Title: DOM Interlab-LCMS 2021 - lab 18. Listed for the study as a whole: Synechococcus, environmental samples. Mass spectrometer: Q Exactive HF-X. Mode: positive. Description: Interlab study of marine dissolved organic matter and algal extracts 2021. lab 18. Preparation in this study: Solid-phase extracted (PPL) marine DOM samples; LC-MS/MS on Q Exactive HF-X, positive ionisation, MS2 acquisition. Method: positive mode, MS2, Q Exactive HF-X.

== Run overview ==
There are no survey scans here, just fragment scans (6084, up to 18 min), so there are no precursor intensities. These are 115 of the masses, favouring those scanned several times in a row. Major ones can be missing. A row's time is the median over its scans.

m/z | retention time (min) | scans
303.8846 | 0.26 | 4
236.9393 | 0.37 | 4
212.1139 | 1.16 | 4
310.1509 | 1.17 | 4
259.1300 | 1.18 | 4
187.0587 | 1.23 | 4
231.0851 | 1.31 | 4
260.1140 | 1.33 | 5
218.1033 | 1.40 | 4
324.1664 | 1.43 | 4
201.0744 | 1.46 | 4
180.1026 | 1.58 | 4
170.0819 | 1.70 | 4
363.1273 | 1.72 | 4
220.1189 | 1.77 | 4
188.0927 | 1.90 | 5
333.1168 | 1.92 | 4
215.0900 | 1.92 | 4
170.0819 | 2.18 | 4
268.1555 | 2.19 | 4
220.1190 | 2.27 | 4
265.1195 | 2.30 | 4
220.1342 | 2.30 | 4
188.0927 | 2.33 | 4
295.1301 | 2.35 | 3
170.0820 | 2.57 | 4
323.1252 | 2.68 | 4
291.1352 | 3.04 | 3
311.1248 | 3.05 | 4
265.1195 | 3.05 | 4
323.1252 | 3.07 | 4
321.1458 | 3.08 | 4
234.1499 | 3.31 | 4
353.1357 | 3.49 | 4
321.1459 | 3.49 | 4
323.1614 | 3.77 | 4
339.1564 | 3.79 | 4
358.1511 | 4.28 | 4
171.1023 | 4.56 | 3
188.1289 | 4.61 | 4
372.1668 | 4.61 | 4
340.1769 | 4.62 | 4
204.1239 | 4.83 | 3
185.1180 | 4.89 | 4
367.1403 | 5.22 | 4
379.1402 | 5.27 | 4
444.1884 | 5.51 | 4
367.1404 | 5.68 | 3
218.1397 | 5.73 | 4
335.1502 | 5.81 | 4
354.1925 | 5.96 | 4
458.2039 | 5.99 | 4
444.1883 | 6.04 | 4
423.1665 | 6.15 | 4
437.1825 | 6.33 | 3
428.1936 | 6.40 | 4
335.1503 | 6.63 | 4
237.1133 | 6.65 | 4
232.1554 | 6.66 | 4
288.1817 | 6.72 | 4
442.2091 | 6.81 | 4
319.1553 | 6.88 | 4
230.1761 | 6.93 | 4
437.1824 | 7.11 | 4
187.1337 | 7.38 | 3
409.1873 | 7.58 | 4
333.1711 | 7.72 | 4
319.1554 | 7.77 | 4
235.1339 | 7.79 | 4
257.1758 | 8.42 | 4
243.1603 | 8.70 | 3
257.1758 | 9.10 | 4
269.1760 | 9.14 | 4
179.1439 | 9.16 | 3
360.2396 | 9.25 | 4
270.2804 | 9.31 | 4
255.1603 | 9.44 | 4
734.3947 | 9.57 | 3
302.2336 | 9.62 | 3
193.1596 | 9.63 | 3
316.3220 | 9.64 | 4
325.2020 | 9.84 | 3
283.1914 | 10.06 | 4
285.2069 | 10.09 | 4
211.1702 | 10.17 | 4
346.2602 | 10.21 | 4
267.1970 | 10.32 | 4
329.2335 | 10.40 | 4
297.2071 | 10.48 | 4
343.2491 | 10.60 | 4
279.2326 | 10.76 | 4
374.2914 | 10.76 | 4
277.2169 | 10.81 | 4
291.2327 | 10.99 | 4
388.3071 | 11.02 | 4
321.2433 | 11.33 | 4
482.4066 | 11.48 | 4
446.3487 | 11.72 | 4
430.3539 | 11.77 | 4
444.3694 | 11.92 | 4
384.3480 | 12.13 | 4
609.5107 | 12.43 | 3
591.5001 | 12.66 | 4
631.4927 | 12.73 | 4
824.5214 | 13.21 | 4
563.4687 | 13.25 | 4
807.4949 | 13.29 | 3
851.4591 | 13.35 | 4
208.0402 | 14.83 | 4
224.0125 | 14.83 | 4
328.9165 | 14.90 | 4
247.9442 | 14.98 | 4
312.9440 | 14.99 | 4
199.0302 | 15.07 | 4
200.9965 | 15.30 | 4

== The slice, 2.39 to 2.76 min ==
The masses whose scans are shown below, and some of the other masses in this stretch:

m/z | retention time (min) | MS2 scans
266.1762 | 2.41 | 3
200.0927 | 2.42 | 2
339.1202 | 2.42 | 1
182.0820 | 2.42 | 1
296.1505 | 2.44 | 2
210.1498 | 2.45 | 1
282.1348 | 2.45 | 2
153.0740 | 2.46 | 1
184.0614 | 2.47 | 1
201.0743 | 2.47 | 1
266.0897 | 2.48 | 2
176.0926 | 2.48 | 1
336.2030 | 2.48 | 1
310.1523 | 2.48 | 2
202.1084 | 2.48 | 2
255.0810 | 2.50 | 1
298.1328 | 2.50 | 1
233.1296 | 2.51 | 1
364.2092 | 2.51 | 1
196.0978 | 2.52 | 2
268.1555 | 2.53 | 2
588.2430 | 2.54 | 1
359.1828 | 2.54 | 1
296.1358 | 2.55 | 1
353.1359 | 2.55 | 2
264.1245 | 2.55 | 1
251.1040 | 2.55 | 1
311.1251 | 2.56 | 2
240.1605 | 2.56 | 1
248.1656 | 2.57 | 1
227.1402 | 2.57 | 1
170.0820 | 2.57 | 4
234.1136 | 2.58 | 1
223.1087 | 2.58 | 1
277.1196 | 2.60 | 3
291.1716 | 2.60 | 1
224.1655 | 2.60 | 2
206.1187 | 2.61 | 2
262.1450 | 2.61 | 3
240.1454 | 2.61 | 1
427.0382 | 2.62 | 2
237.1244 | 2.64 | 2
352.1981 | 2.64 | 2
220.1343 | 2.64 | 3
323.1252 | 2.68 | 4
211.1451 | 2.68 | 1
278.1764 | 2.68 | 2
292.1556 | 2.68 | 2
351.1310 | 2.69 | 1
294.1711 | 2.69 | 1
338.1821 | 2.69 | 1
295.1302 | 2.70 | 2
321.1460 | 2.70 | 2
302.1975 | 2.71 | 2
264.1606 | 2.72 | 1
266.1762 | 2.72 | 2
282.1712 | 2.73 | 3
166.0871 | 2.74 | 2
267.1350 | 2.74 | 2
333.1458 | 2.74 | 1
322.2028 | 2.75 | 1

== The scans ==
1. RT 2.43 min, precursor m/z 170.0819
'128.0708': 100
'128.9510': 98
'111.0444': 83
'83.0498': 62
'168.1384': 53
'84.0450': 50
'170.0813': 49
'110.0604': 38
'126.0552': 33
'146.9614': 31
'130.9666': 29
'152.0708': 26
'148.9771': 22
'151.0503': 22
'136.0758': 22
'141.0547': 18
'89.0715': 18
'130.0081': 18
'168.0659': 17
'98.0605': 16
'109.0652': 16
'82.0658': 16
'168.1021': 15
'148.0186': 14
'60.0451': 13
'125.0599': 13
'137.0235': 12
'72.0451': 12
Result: The ion is C8H12NO3+.
Annotated peaks:
- 60.0451 C2H6NO+ (C6H6O2 lost)
- 72.0451 C3H6NO+ (C5H6O2 lost)
- 82.0658 C5H8N+ (C3H4O3 lost)
- 83.0498 C5H7O+ (C3H5NO2 lost)
- 84.0450 C4H6NO+ (C4H6O2 lost)
- 98.0605 C5H8NO+ (C3H4O2 lost)
- 109.0652 C7H9O+ (CH3NO2 lost)
- 110.0604 C6H8NO+ (C2H4O2 lost)
- 111.0444 C6H7O2+ (C2H5NO lost)
- 125.0599 C7H9O2+ (CH3NO lost)
- 126.0552 C6H8NO2+ (C2H4O lost)
- 128.0708 C6H10NO2+ (C2H2O lost)
- 141.0547 C7H9O3+ (CH3N lost)
- 152.0708 C8H10NO2+ (H2O lost)
- 170.0813 C8H12NO3+ precursor

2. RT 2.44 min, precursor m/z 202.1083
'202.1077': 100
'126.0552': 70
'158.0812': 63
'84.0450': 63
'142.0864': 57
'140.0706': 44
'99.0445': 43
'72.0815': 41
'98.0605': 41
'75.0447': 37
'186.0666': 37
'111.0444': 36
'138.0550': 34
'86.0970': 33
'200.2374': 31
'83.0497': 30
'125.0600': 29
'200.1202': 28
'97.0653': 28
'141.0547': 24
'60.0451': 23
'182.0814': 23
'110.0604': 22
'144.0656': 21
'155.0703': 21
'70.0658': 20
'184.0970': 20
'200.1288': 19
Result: The ion is C9H16NO4+.
Annotated peaks:
- 60.0451 C2H6NO+ (C7H10O3 lost)
- 70.0658 C4H8N+ (C5H8O4 lost)
- 72.0815 C4H10N+ (C5H6O4 lost)
- 75.0447 C3H7O2+ (C6H9NO2 lost)
- 83.0497 C5H7O+ (C4H9NO3 lost)
- 84.0450 C4H6NO+ (C5H10O3 lost)
- 86.0970 C5H12N+ (C4H4O4 lost)
- 97.0653 C6H9O+ (C3H7NO3 lost)
- 98.0605 C5H8NO+ (C4H8O3 lost)
- 99.0445 C5H7O2+ (C4H9NO2 lost)
- 110.0604 C6H8NO+ (C3H8O3 lost)
- 111.0444 C6H7O2+ (C3H9NO2 lost)
- 125.0600 C7H9O2+ (C2H7NO2 lost)
- 126.0552 C6H8NO2+ (C3H8O2 lost)
- 138.0550 C7H8NO2+
- 140.0706 C7H10NO2+ (C2H6O2 lost)
- 141.0547 C7H9O3+ (C2H7NO lost)
- 142.0864 C7H12NO2+ (C2H4O2 lost)
- 144.0656 C6H10NO3+ (C3H6O lost)
- 155.0703 C8H11O3+ (CH5NO lost)
- 158.0812 C7H12NO3+ (C2H4O lost)
- 184.0970 C9H14NO3+ (H2O lost)
- 202.1077 C9H16NO4+ precursor

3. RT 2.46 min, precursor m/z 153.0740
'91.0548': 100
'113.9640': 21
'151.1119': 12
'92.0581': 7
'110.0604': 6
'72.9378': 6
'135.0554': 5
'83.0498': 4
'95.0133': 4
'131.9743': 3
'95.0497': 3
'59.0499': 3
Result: Tentative composition C9H13S+.
Annotated peaks:
- 91.0548 C7H7+ (C2H6S lost)
Chance of each structure for C9H12S [M+H]+:
- Benzyl ethyl sulfide, CCSCc1ccccc1 (0.20)
- 7-ethylsulfanylcyclohepta-1,3,5-triene, CCSC1C=CC=CC=C1 (0.04)
- 1-methyl-1,3,3a,7a-tetrahydro-2-benzothiophene, CC1SCC2C=CC=CC21 (0.03)
- not listed (0.73)

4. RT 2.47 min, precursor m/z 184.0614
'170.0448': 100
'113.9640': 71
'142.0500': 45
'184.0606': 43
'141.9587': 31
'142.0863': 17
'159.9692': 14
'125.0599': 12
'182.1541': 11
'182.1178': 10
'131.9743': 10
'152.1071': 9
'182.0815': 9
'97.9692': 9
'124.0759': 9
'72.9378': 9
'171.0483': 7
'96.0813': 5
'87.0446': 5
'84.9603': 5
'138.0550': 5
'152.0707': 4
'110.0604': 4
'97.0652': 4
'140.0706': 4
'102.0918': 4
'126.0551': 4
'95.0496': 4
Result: Likely formula C8H9NO4 ([M+H]+, ion C8H10NO4+).
Annotated peaks:
- 87.0446 C4H7O2+ (C4H3NO2 lost)
- 96.0813 C6H10N+ (C2O4 lost)
- 110.0604 C6H8NO+ (C2H2O3 lost)
- 125.0599 C7H9O2+ (CHNO2 lost)
- 138.0550 C7H8NO2+ (CH2O2 lost)
- 142.0500 C6H8NO3+ (C2H2O lost)
- 170.0448 C7H8NO4+ (CH2 lost)
- 184.0606 C8H10NO4+ precursor

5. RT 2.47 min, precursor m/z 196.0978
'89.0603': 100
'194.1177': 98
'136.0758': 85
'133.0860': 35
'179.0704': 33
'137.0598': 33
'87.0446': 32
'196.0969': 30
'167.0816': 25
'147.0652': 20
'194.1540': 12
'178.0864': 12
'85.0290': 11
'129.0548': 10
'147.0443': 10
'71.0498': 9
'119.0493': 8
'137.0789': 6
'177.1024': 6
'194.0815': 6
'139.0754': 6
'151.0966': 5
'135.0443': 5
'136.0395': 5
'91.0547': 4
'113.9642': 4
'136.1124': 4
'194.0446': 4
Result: [M+H]+ of C10H13NO3, probably Tyrosine methyl ester, COC(=O)C(N)Cc1ccc(O)cc1.
Annotated peaks:
- 71.0498 C4H7O+ (C6H7NO2 lost)
- 85.0290 C4H5O2+ (C6H9NO lost)
- 87.0446 C4H7O2+ (C6H7NO lost)
- 89.0603 C4H9O2+ (C6H5NO lost)
- 91.0547 C7H7+ benzyl/tropylium
- 119.0493 C8H7O+ (C2H7NO2 lost)
- 129.0548 C6H9O3+ (C4H5N lost)
- 135.0443 C8H7O2+ (C2H7NO lost)
- 136.0395 C7H6NO2+ (C3H8O lost)
- 136.0758 C8H10NO+ tyrosine immonium
- 137.0598 C8H9O2+ (C2H5NO lost)
- 139.0754 C8H11O2+ (C2H3NO lost)
- 147.0443 C9H7O2+
- 178.0864 C10H12NO2+ (H2O lost)
- 179.0704 C10H11O3+ (NH3 lost)
- 196.0969 C10H14NO3+ precursor
Chance of each structure for C10H13NO3 [M+H]+:
- Tyrosine methyl ester, COC(=O)C(N)Cc1ccc(O)cc1 (0.77)
- not listed (0.23)

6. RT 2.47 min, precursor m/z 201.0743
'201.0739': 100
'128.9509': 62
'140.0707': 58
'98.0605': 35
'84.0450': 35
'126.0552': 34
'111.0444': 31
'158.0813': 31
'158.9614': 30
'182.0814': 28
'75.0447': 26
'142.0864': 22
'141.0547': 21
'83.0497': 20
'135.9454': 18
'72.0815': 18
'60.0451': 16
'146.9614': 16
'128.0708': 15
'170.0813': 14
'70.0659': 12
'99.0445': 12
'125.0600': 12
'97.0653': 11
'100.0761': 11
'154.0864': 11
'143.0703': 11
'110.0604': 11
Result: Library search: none. No confident formula. By mass alone: 110.0604 C6H8NO+, 99.0445 C5H7O2+, 98.0605 C5H8NO+, 97.0653 C6H9O+, 84.0450 C4H6NO+, 75.0447 C3H7O2+, 70.0659 C4H8N+, 60.0451 C2H6NO+. Possible markers: 84.0450 (glutamate or glutamine fragment), 70.0659 (proline immonium).

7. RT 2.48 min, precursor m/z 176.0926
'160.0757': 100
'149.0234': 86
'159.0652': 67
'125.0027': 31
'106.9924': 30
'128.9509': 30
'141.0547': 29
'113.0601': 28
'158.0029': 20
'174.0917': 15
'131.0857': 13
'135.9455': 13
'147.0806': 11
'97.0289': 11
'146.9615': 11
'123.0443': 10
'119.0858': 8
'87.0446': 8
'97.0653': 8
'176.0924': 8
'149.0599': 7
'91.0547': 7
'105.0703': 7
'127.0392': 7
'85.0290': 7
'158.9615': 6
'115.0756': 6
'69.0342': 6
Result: Tentative composition C7H14NO4+.

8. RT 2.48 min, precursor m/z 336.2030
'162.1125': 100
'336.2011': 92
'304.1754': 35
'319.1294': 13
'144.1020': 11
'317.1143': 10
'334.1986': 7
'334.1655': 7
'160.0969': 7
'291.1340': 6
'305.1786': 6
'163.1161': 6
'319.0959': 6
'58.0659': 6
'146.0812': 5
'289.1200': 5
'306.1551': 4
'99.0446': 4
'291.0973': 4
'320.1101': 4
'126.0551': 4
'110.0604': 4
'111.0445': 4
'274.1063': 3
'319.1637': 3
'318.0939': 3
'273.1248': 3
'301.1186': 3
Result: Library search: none. Candidate ion formulas, none certain: C15H30NO7+ 0.56. If C15H30NO7+: fragment formulas: 306.1551 C13H24NO7+, 304.1754 C14H26NO6+, 162.1125 C7H16NO3+, 160.0969 C7H14NO3+, 99.0446 C5H7O2+. Mass differences fit CH4O to 304.1754.

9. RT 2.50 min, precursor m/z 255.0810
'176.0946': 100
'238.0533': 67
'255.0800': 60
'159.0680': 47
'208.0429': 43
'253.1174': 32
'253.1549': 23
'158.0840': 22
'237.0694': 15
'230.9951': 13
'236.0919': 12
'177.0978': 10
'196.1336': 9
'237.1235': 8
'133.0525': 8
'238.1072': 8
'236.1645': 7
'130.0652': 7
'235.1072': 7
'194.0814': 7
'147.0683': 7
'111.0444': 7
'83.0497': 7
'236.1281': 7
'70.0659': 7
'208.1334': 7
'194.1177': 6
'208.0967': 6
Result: Likely formula C11H14N2O3S ([M+H]+, ion C11H15N2O3S+).
Annotated peaks:
- 70.0659 C4H8N+ (C7H7NO3S lost)
- 83.0497 C5H7O+ (C6H8N2O2S lost)
- 111.0444 C6H7O2+ (C5H8N2OS lost)
- 130.0652 C9H8N+ (C2H7NO3S lost)
- 158.0840 C10H10N2+•
- 159.0680 C10H9NO+•
- 176.0946 C10H12N2O+•
- 194.0814 C10H12NO3+ (CH3NS lost)
- 208.0429 C10H10NO2S+ (CH5NO lost)
- 208.0967 C11H14NO3+ (HNS lost)
- 237.0694 C11H13N2O2S+ (H2O lost)
- 238.0533 C11H12NO3S+ (NH3 lost)
- 255.0800 C11H15N2O3S+ precursor

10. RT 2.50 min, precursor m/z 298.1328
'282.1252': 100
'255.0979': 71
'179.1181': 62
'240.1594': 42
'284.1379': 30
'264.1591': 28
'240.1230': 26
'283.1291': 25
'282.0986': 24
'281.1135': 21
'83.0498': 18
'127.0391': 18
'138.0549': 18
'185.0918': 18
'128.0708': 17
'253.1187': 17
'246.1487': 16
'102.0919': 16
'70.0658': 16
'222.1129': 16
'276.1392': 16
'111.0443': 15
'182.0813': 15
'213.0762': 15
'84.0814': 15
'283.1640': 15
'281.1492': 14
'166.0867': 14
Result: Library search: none. No confident formula. By mass alone: 102.0919 C5H12NO+, 84.0814 C5H10N+, 83.0498 C5H7O+, 70.0658 C4H8N+. Possible markers: 70.0658 (proline immonium).

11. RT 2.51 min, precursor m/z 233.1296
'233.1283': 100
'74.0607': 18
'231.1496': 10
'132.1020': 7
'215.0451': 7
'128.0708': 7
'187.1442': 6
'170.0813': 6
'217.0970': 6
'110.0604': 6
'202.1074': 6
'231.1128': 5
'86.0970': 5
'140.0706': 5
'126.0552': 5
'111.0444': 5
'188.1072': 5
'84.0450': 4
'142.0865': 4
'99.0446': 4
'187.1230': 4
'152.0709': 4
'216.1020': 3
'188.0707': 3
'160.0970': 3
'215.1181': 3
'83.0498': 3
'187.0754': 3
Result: Likely formula C13H16N2O2 ([M+H]+, ion C13H17N2O2+).
Annotated peaks:
- 74.0607 C3H8NO+ (C10H9NO lost)
- 83.0498 C5H7O+ (C8H10N2O lost)
- 84.0450 C4H6NO+ (C9H11NO lost)
- 86.0970 C5H12N+ (C8H5NO2 lost)
- 99.0446 C5H7O2+ (C8H10N2 lost)
- 110.0604 C6H8NO+ (C7H9NO lost)
- 111.0444 C6H7O2+ (C7H10N2 lost)
- 126.0552 C6H8NO2+ (C7H9N lost)
- 128.0708 C6H10NO2+ (C7H7N lost)
- 140.0706 C7H10NO2+ (C6H7N lost)
- 142.0865 C7H12NO2+ (C6H5N lost)
- 152.0709 C8H10NO2+ (C5H7N lost)
- 187.0754 C12H11O2+ (CH6N2 lost)
- 187.1230 C12H15N2+ (CH2O2 lost)
- 188.0707 C11H10NO2+ (C2H7N lost)
- 188.1072 C12H14NO+ (CH3NO lost)
- 215.1181 C13H15N2O+ (H2O lost)
- 216.1020 C13H14NO2+ (NH3 lost)
- 217.0970 C12H13N2O2+ (CH4 lost)
- 233.1283 C13H17N2O2+ precursor
Chance of each structure for C13H16N2O2 [M+H]+:
- Mofebutazone, CCCCC1C(=O)NN(c2ccccc2)C1=O (0.16)
- 2-(dimethylamino)-3-(1H-indol-3-yl)propanoic acid, CN(C)C(Cc1c[nH]c2ccccc12)C(=O)O (0.08)
- not listed (0.76)

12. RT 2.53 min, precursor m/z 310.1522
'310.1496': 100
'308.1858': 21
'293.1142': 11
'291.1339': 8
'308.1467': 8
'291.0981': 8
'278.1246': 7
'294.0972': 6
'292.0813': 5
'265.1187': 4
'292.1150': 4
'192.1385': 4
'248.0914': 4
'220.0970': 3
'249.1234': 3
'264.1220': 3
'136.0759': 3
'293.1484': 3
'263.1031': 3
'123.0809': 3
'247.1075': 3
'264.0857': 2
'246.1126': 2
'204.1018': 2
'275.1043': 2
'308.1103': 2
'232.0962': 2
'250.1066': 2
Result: Reads as metal adduct ion.

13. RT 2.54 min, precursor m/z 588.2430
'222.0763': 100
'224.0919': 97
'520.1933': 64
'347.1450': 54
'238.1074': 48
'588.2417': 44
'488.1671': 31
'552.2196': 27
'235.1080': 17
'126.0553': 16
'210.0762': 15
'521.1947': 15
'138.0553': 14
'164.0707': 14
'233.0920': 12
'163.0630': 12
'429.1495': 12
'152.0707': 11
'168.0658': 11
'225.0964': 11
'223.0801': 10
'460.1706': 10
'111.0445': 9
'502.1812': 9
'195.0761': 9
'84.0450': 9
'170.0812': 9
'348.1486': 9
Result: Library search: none. No confident formula. Mass differences fit 2 H2O to 552.2196. By mass alone: 111.0445 C6H7O2+, 84.0450 C4H6NO+.

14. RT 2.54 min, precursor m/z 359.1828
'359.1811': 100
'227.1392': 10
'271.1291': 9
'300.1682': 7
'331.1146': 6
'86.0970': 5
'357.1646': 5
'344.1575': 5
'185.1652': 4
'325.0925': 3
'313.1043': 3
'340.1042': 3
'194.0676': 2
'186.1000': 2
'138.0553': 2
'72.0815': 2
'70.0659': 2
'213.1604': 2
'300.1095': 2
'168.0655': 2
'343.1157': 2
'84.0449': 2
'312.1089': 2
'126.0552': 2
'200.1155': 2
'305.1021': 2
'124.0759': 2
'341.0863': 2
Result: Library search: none. Candidate ion formulas, none certain: C16H27N2O7+ 0.14. Mass differences fit C3H9N to 300.1095, C5H8O4 to 227.1392. By mass alone: 86.0970 C5H12N+, 84.0449 C4H6NO+, 72.0815 C4H10N+, 70.0659 C4H8N+. Possible markers: 86.0970 (leucine or isoleucine immonium), 84.0449 (glutamate or glutamine fragment), 70.0659 (proline immonium).

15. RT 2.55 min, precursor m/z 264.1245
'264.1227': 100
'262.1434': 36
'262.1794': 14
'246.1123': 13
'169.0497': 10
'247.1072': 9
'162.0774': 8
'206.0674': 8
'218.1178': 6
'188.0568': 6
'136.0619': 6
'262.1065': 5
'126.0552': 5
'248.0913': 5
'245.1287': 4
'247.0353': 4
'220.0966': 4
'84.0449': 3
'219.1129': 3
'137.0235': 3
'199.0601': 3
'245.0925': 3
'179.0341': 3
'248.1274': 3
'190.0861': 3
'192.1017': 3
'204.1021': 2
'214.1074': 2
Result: Tentative composition C14H18NO4+. This ion alone may not settle the call.

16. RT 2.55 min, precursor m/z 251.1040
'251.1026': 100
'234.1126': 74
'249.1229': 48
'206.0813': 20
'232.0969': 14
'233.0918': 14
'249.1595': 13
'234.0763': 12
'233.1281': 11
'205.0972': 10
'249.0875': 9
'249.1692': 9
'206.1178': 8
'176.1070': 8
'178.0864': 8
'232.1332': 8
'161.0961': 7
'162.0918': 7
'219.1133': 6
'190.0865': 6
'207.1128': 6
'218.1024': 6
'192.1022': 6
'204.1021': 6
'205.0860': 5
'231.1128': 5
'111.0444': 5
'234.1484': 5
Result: Tentative composition C12H15N2O4+. A better scan would help confirm this.

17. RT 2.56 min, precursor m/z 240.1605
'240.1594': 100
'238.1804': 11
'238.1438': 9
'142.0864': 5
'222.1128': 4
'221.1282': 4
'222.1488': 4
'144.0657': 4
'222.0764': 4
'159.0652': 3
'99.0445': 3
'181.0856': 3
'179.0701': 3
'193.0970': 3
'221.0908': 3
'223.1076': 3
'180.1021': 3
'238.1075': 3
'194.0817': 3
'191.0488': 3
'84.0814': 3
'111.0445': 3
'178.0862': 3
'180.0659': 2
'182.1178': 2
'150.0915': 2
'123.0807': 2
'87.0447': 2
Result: Tentative composition C13H22NO3+. The call may need more than this one scan.

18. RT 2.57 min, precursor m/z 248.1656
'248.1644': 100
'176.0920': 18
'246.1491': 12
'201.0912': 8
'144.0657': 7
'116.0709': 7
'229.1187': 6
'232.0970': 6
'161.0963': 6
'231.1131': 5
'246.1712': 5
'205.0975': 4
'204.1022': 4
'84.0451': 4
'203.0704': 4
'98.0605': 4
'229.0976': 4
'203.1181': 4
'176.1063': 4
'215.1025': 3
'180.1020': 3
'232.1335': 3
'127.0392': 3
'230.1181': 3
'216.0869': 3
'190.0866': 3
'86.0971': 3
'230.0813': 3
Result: Tentative composition C15H22NO2+. This ion alone may not settle the call.

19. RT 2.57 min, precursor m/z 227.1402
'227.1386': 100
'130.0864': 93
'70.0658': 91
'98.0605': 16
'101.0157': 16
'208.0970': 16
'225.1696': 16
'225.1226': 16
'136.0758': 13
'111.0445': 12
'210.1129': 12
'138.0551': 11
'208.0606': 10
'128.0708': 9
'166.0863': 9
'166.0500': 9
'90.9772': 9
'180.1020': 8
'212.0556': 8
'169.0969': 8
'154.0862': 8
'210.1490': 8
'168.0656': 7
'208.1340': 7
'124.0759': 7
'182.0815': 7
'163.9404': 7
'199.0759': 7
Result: Likely formula C11H18N2O3 ([M+H]+, ion C11H19N2O3+). Likely class: Carboxylic acids and derivatives.
Annotated peaks:
- 70.0658 C4H8N+ (C7H11NO3 lost)
- 98.0605 C5H8NO+ (C6H11NO2 lost)
- 111.0445 C6H7O2+ (C5H12N2O lost)
- 124.0759 C7H10NO+ (C4H9NO2 lost)
- 128.0708 C6H10NO2+ (C5H9NO lost)
- 130.0864 C6H12NO2+ (C5H7NO lost)
- 136.0758 C8H10NO+ (C3H9NO2 lost)
- 138.0551 C7H8NO2+ (C4H11NO lost)
- 154.0862 C8H12NO2+ (C3H7NO lost)
- 166.0863 C9H12NO2+ (C2H7NO lost)
- 168.0656 C8H10NO3+ (C3H9N lost)
- 169.0969 C8H13N2O2+ (C3H6O lost)
- 180.1020 C10H14NO2+ (CH5NO lost)
- 182.0815 C9H12NO3+ (C2H7N lost)
- 210.1129 C11H16NO3+ (NH3 lost)
- 227.1386 C11H19N2O3+ precursor

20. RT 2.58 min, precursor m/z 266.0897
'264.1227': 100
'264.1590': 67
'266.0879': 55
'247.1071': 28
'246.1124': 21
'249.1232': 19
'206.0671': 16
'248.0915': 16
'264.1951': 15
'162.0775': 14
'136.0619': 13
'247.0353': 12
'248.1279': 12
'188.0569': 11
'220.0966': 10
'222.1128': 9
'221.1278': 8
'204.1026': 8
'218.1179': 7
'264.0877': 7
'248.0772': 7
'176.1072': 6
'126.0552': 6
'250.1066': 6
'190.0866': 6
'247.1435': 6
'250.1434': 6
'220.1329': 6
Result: Tentative composition C10H12N5O4+.

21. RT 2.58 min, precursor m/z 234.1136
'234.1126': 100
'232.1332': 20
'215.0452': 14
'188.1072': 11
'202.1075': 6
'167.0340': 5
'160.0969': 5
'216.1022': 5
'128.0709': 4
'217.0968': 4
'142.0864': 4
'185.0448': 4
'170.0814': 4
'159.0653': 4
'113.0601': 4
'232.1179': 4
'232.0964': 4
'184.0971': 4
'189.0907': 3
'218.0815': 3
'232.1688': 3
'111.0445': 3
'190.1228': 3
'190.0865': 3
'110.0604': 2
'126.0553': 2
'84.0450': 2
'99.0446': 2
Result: Tentative composition C13H16NO3+. May be an in-source fragment.

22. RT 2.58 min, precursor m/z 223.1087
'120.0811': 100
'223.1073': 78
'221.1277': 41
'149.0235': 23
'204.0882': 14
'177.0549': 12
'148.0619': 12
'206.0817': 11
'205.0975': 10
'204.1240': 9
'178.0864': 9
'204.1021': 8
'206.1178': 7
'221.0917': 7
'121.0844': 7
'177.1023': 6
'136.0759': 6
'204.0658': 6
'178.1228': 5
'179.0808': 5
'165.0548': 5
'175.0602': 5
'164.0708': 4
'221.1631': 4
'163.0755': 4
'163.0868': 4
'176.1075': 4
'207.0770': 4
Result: Likely formula C11H14N2O3 ([M+H]+, ion C11H15N2O3+). Likely class: Carboxylic acids and derivatives.
Annotated peaks:
- 120.0811 C8H10N+ (C3H5NO3 lost)
- 136.0759 C8H10NO+ (C3H5NO2 lost)
- 149.0235 C8H5O3+ (C3H10N2 lost)
- 163.0755 C10H11O2+ (CH4N2O lost)
- 163.0868 C9H11N2O+ (C2H4O2 lost)
- 164.0708 C9H10NO2+ (C2H5NO lost)
- 165.0548 C9H9O3+ (C2H6N2 lost)
- 177.0549 C10H9O3+ (CH6N2 lost)
- 177.1023 C10H13N2O+ (CH2O2 lost)
- 178.0864 C10H12NO2+ (CH3NO lost)
- 205.0975 C11H13N2O2+ (H2O lost)
- 206.0817 C11H12NO3+ (NH3 lost)
- 207.0770 C10H11N2O3+ (CH4 lost)
- 223.1073 C11H15N2O3+ precursor

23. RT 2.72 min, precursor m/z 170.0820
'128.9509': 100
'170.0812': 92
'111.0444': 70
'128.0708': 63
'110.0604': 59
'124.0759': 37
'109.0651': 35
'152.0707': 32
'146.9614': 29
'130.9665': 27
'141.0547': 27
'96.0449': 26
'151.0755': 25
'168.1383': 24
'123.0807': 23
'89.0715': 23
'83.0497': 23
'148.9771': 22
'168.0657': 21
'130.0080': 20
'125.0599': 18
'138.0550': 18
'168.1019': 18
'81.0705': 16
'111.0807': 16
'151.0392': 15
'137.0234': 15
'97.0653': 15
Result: The ion is C8H12NO3+.
Annotated peaks:
- 81.0705 C6H9+ (C2H3NO3 lost)
- 83.0497 C5H7O+ (C3H5NO2 lost)
- 96.0449 C5H6NO+ (C3H6O2 lost)
- 97.0653 C6H9O+ (C2H3NO2 lost)
- 109.0651 C7H9O+ (CH3NO2 lost)
- 110.0604 C6H8NO+ (C2H4O2 lost)
- 111.0444 C6H7O2+ (C2H5NO lost)
- 111.0807 C7H11O+ (CHNO2 lost)
- 124.0759 C7H10NO+ (CH2O2 lost)
- 125.0599 C7H9O2+ (CH3NO lost)
- 128.0708 C6H10NO2+ (C2H2O lost)
- 138.0550 C7H8NO2+ (CH4O lost)
- 141.0547 C7H9O3+ (CH3N lost)
- 152.0707 C8H10NO2+ (H2O lost)
- 170.0812 C8H12NO3+ precursor

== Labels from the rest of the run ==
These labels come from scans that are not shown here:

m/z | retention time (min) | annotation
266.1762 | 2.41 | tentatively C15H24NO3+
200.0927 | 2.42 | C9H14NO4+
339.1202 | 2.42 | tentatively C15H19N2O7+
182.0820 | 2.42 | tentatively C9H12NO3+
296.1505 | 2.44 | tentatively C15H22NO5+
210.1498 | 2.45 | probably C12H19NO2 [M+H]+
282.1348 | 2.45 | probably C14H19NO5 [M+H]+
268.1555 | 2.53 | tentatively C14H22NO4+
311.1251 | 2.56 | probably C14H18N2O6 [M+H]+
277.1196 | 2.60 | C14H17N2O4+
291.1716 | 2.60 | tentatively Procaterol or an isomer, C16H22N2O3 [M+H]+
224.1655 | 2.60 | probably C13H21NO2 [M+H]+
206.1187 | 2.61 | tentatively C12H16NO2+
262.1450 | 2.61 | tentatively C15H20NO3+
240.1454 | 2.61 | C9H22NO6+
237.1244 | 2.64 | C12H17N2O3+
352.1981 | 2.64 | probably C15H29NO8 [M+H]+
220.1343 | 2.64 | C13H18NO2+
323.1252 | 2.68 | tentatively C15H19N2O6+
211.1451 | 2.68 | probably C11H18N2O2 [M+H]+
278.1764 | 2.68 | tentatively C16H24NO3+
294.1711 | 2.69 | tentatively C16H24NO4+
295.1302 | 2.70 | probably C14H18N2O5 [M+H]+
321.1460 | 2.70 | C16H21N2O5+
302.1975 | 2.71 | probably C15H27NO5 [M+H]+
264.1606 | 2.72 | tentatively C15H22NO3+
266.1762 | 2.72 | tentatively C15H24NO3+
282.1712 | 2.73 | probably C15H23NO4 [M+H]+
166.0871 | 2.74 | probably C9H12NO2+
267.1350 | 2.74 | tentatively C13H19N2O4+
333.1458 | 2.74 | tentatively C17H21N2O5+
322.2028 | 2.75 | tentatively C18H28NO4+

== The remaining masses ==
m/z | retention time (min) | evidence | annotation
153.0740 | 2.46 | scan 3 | tentatively C9H13S+
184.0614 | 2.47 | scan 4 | probably C8H9NO4 [M+H]+
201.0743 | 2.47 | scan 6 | no label
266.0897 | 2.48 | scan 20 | tentatively C10H12N5O4+
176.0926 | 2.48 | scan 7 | tentatively C7H14NO4+
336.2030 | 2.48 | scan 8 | no label
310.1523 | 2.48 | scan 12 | probably a metal adduct ion
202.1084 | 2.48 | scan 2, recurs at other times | C9H16NO4+ (perhaps background, or a peak's tail)
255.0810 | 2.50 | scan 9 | probably C11H14N2O3S [M+H]+
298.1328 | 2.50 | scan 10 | no label
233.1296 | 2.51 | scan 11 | probably C13H16N2O2 [M+H]+
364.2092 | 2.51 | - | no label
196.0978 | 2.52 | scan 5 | likely Tyrosine methyl ester, C10H13NO3 [M+H]+
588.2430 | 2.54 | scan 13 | no label
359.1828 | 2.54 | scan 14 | no label
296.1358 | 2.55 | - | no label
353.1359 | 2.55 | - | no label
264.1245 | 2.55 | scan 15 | tentatively C14H18NO4+
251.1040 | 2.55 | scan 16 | tentatively C12H15N2O4+
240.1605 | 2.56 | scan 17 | tentatively C13H22NO3+
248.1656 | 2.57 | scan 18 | tentatively C15H22NO2+
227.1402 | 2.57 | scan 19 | probably C11H18N2O3 [M+H]+
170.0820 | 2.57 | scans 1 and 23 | C8H12NO3+
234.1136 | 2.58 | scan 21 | tentatively C13H16NO3+
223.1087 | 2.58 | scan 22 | probably C11H14N2O3 [M+H]+
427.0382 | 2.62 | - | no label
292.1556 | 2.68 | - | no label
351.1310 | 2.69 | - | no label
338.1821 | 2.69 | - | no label